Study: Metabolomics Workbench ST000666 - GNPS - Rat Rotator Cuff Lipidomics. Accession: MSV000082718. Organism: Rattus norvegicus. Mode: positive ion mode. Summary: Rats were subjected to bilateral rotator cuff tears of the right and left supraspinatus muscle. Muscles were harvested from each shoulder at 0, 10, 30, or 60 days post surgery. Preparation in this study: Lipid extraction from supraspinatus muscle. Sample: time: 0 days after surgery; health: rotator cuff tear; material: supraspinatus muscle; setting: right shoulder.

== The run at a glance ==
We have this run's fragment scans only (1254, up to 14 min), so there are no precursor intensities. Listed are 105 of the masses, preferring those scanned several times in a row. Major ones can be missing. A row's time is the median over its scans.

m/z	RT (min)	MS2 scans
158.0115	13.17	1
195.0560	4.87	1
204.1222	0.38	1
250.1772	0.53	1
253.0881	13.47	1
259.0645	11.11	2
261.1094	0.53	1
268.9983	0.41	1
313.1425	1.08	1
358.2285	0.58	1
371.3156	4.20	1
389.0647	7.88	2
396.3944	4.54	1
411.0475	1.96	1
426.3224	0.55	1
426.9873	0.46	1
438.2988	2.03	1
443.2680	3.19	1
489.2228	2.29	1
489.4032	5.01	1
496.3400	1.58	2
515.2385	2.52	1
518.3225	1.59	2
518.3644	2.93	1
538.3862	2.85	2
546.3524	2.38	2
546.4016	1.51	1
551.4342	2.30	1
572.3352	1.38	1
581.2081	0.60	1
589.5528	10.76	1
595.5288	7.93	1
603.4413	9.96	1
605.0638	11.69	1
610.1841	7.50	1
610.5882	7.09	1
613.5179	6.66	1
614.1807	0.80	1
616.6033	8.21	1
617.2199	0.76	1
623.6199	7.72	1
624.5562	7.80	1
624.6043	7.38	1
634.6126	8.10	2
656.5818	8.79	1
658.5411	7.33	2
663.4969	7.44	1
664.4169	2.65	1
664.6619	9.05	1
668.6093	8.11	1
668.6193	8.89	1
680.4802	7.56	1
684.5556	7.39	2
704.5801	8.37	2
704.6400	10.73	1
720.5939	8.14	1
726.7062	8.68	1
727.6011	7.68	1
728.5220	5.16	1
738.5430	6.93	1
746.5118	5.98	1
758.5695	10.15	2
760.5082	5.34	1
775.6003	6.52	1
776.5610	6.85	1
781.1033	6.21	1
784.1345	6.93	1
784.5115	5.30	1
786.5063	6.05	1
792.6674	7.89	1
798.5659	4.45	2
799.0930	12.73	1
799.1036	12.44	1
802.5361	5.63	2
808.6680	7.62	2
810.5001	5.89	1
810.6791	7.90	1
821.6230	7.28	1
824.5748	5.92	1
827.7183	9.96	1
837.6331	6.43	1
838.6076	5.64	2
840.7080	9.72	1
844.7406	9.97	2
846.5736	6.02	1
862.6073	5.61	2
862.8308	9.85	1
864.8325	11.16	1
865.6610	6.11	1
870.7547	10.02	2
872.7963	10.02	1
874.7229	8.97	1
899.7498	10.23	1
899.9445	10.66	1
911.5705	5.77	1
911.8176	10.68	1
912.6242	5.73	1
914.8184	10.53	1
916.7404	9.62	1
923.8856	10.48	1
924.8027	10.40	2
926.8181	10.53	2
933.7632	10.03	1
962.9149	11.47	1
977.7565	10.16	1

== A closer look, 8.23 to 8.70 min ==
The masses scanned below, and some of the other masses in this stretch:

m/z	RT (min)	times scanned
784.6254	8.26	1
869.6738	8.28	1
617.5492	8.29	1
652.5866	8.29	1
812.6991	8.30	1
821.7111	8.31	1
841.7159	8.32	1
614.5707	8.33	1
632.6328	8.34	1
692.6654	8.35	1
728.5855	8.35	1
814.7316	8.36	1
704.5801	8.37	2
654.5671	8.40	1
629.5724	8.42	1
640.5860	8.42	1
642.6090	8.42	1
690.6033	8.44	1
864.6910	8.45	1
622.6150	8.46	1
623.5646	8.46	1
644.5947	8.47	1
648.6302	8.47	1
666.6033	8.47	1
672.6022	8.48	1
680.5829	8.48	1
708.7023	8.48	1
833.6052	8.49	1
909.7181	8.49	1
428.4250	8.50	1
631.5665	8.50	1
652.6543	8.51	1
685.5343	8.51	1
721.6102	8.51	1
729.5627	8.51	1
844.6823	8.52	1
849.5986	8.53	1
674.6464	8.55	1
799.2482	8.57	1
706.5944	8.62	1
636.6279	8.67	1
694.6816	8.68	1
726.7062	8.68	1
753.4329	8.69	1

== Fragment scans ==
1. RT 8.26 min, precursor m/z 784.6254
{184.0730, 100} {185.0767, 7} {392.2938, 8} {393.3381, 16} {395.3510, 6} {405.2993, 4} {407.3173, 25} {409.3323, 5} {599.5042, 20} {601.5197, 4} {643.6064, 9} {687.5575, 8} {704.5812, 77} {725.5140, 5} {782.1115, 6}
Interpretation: The ion is best explained as C45H87NO7P+.
Peak assignments: m/z 601.5197 C39H69O4+; m/z 409.3323 C25H45O4+; m/z 405.2993 C25H41O4+; m/z 395.3510 C25H47O3+; m/z 184.0730 C5H15NO4P+

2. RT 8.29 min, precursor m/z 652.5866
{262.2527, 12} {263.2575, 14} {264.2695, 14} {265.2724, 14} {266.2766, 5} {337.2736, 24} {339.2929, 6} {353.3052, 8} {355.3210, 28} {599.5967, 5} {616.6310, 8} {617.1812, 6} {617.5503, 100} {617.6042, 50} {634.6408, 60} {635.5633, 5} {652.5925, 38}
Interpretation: Level 3: DG 18:2_19:0 | C40H74O5 | [M+NH4]+.
Peak assignments: m/z 652.5925 C40H78NO5+ precursor; m/z 635.5633 C40H75O5+ (NH3 lost); m/z 617.5503 C40H73O4+ (H2O + NH3 lost); m/z 355.3210 C22H43O3+; m/z 353.3052 C22H41O3+; m/z 337.2736 C21H37O3+; m/z 264.2695 C18H34N+; m/z 262.2527 C18H32N+

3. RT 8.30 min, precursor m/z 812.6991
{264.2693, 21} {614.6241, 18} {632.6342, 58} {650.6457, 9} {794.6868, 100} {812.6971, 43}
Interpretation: Likely formula C48H93NO8 ([M+H]+, ion C48H94NO8+).
Peak assignments: m/z 812.6971 C48H94NO8+ precursor; m/z 794.6868 C48H92NO7+ (H2O lost); m/z 650.6457 C42H84NO3+ (C6H10O5 lost); m/z 632.6342 C42H82NO2+ (C6H12O6 lost); m/z 614.6241 C42H80NO+ (C6H14O7 lost); m/z 264.2693 C18H34N+

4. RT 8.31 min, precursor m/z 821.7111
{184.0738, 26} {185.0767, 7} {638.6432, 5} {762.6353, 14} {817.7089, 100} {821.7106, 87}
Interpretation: Likely formula C46H97N2O7P ([M+H]+, ion C46H98N2O7P+).

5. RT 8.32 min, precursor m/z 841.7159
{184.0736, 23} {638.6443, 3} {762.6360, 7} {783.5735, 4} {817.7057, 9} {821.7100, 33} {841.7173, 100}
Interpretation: Fragments are those of a sphingomyelin. Mass fits SM 44:2;O2, C49H97N2O6P, as [M+H]+. Sum composition; the individual chains are not resolved.
Peak assignments: m/z 841.7173 C49H98N2O6P+ precursor; m/z 762.6360 C46H87N2O4P+•; m/z 638.6443 C41H84NO3+; m/z 184.0736 C5H15NO4P+

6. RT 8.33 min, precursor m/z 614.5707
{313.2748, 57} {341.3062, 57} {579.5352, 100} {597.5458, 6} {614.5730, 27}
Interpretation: Level 3: DG 16:0_18:0 | C37H72O5 | [M+NH4]+. The spectrum gives chain length, not branching or attachment site.
Peak assignments: m/z 614.5730 C37H76NO5+ precursor; m/z 597.5458 C37H73O5+ (NH3 lost); m/z 579.5352 C37H71O4+ (H2O + NH3 lost); m/z 341.3062 C21H41O3+; m/z 313.2748 C19H37O3+

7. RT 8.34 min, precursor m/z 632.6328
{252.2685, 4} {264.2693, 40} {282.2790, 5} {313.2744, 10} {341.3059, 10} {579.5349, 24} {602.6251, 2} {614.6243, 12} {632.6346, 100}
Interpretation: Ion formula probably C42H82NO2+.
Peak assignments: m/z 632.6346 C42H82NO2+ precursor; m/z 614.6243 C42H80NO+ (H2O lost); m/z 602.6251 C41H80NO+ (CH2O lost); m/z 282.2790 C18H36NO+; m/z 264.2693 C18H34N+; m/z 252.2685 C17H34N+

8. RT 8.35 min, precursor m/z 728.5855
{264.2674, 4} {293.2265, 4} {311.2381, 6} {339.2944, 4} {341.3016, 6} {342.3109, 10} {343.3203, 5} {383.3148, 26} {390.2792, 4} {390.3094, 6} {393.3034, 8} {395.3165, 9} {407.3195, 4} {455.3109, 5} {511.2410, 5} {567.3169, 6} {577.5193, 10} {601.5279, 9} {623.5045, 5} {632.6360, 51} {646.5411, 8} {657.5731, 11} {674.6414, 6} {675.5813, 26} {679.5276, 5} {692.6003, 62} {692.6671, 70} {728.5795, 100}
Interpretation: Ion formula probably C45H78NO6+. A better scan would help confirm this. Much of the strong signal is not assigned to this ion.

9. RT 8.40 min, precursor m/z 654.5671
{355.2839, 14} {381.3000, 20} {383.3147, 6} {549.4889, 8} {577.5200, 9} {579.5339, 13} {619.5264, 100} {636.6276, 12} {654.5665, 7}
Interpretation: Ion formula probably C39H76NO6+.
Peak assignments: m/z 654.5665 C39H76NO6+ precursor; m/z 619.5264 C39H71O5+ (H2O + NH3 lost); m/z 579.5339 C37H71O4+ (C2H5NO2 lost); m/z 577.5200 C37H69O4+ (C2H7NO2 lost); m/z 549.4889 C35H65O4+ (C4H11NO2 lost); m/z 383.3147 C23H43O4+; m/z 381.3000 C23H41O4+; m/z 355.2839 C21H39O4+

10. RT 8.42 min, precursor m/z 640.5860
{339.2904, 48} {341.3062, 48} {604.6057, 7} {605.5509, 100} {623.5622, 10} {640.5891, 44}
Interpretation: [M+NH4]+ of DG 18:0_18:1, C39H74O5 (rule-based lipid annotation). Double-bond positions are not determined.
Peak assignments: m/z 640.5891 C39H78NO5+ precursor; m/z 623.5622 C39H75O5+ (NH3 lost); m/z 605.5509 C39H73O4+ (H2O + NH3 lost); m/z 341.3062 C21H41O3+; m/z 339.2904 C21H39O3+

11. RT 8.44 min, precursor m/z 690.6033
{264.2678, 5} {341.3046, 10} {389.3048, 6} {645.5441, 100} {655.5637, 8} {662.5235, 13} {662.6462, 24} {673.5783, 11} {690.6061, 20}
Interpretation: Ion formula probably C43H80NO5+.
Peak assignments: m/z 690.6061 C43H80NO5+ precursor; m/z 673.5783 C43H77O5+ (NH3 lost); m/z 655.5637 C43H75O4+ (H2O + NH3 lost); m/z 645.5441 C41H73O5+ (C2H7N lost); m/z 389.3048 C25H41O3+; m/z 341.3046 C21H41O3+; m/z 264.2678 C18H34N+

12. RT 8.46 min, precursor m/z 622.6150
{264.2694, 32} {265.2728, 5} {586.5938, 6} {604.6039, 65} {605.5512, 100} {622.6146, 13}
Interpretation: [M+H]+ of Cer 18:1;O2/22:0, C40H79NO3 (rule-based lipid annotation). Double-bond positions are not determined.
Peak assignments: m/z 622.6146 C40H80NO3+ precursor; m/z 604.6039 C40H78NO2+ (H2O lost); m/z 586.5938 C40H76NO+ (2 H2O lost); m/z 264.2694 C18H34N+

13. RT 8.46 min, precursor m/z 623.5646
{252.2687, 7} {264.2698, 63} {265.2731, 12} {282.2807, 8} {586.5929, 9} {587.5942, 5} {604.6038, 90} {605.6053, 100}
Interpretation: Ion formula probably C39H75O5+. Much of the strong signal is not assigned to this ion.

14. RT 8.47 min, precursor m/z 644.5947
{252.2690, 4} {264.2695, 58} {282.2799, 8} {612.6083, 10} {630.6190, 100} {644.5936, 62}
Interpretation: Appears at about the same time as scan 12, and the two masses fit one molecule, C40H79NO3, as [M+H]+ there and [M+Na]+ here. The ion is then C40H79NNaO3+.

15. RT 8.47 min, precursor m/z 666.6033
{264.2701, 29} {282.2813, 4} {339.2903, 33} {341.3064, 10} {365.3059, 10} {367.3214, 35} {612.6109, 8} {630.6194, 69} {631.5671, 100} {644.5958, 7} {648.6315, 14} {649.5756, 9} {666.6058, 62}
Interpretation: Ion formula C41H80NO5+; adduct and structure open. Likely class: Glycerolipids.
Peak assignments: m/z 666.6058 C41H80NO5+ precursor; m/z 649.5756 C41H77O5+ (NH3 lost); m/z 631.5671 C41H75O4+ (H2O + NH3 lost); m/z 367.3214 C23H43O3+; m/z 365.3059 C23H41O3+; m/z 341.3064 C21H41O3+; m/z 339.2903 C21H39O3+; m/z 264.2701 C18H34N+

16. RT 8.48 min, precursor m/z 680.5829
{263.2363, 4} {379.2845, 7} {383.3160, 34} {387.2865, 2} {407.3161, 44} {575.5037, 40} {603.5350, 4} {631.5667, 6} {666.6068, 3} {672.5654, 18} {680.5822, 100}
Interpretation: Ion formula C41H78NO6+; adduct and structure open. Likely class: Glycerolipids.
Peak assignments: m/z 680.5822 C41H78NO6+ precursor; m/z 603.5350 C39H71O4+ (C2H7NO2 lost); m/z 575.5037 C37H67O4+ (C4H11NO2 lost); m/z 407.3161 C25H43O4+; m/z 383.3160 C23H43O4+; m/z 379.2845 C23H39O4+; m/z 263.2363 C18H31O+

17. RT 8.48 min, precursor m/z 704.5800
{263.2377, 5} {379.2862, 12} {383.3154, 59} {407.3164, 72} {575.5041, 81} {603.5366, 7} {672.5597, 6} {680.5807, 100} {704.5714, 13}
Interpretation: Formula candidates: C43H78NO6+ 0.23.

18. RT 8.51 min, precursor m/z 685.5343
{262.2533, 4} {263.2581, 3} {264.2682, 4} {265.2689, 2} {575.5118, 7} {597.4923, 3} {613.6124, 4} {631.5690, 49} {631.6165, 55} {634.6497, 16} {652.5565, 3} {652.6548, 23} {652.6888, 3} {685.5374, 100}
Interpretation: Ion formula probably C41H74NaO6+. This ion alone may not settle the call. Much of the strong signal is not assigned to this ion.

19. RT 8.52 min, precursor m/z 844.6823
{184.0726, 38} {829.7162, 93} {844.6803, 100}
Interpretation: Ion formula C48H95NO8P+; adduct and structure open.

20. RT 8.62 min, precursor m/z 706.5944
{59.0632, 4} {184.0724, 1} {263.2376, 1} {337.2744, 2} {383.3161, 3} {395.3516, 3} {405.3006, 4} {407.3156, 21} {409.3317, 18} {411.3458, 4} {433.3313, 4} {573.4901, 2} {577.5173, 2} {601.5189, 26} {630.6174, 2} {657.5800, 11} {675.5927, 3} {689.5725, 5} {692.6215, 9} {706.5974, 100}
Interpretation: Ion formula probably C43H80NO6+.
Peak assignments: m/z 706.5974 C43H80NO6+ precursor; m/z 689.5725 C43H77O6+ (NH3 lost); m/z 601.5189 C39H69O4+ (C4H11NO2 lost); m/z 577.5173 C37H69O4+ (C6H11NO2 lost); m/z 433.3313 C27H45O4+; m/z 411.3458 C25H47O4+; m/z 409.3317 C25H45O4+; m/z 407.3156 C25H43O4+; m/z 405.3006 C25H41O4+; m/z 395.3516 C25H47O3+; m/z 383.3161 C23H43O4+; m/z 337.2744 C21H37O3+; m/z 263.2376 C18H31O+

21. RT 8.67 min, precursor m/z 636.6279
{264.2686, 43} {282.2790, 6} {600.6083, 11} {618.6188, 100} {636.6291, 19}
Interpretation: Lipid: Cer 18:1;O2/23:0 (C41H81NO3, [M+H]+). Double-bond positions are not determined.
Peak assignments: m/z 636.6291 C41H82NO3+ precursor; m/z 618.6188 C41H80NO2+ (H2O lost); m/z 600.6083 C41H78NO+ (2 H2O lost); m/z 282.2790 C18H36NO+; m/z 264.2686 C18H34N+

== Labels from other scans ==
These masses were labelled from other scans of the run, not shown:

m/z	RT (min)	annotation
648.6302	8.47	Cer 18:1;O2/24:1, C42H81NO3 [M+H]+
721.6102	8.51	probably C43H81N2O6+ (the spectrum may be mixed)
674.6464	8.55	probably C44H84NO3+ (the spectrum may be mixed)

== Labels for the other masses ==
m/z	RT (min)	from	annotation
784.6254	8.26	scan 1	C45H87NO7P+
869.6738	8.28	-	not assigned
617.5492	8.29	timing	probably [M+H-H2O]+ of the molecule that gives 652.5866 (DG 18:2_19:0)
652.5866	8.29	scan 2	DG 18:2_19:0, C40H74O5 [M+NH4]+
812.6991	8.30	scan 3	probably C48H93NO8 [M+H]+
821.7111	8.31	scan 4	probably C46H97N2O7P [M+H]+
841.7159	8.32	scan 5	SM 44:2;O2, C49H97N2O6P [M+H]+
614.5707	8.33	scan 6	DG 16:0_18:0, C37H72O5 [M+NH4]+
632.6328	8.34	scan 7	tentatively C42H82NO2+
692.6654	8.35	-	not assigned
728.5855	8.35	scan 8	tentatively C45H78NO6+ (the spectrum may be mixed)
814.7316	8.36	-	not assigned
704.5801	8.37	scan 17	not assigned
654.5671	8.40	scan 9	tentatively C39H76NO6+
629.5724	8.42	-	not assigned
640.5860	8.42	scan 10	DG 18:0_18:1, C39H74O5 [M+NH4]+
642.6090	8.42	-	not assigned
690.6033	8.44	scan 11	tentatively C43H80NO5+
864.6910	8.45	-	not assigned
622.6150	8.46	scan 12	Cer 18:1;O2/22:0, C40H79NO3 [M+H]+
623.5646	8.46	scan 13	tentatively C39H75O5+ (the spectrum may be mixed)
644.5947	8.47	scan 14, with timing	probably [M+Na]+ of the molecule that gives 622.6150 (Cer 18:1;O2/22:0)
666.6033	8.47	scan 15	C41H80NO5+
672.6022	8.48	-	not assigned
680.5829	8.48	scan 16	C41H78NO6+
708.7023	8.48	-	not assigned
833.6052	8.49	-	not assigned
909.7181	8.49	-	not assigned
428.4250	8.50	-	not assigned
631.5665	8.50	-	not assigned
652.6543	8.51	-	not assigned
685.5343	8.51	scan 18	tentatively C41H74NaO6+ (the spectrum may be mixed)
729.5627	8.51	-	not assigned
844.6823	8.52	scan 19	probably C48H95NO8P+
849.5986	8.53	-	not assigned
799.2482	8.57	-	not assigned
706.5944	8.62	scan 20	tentatively C43H80NO6+
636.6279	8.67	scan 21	Cer 18:1;O2/23:0, C41H81NO3 [M+H]+
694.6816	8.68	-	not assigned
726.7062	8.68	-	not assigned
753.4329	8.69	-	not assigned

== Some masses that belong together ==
- At 8.29 min, 2 masses probably come from one molecule, DG 18:2_19:0 (C40H74O5): 652.5866 [M+NH4]+ and 617.5492 [M+H-H2O]+.
- At 8.46 min, 2 masses probably come from one molecule, Cer 18:1;O2/22:0 (C40H79NO3): 622.6150 [M+H]+ and 644.5947 [M+Na]+.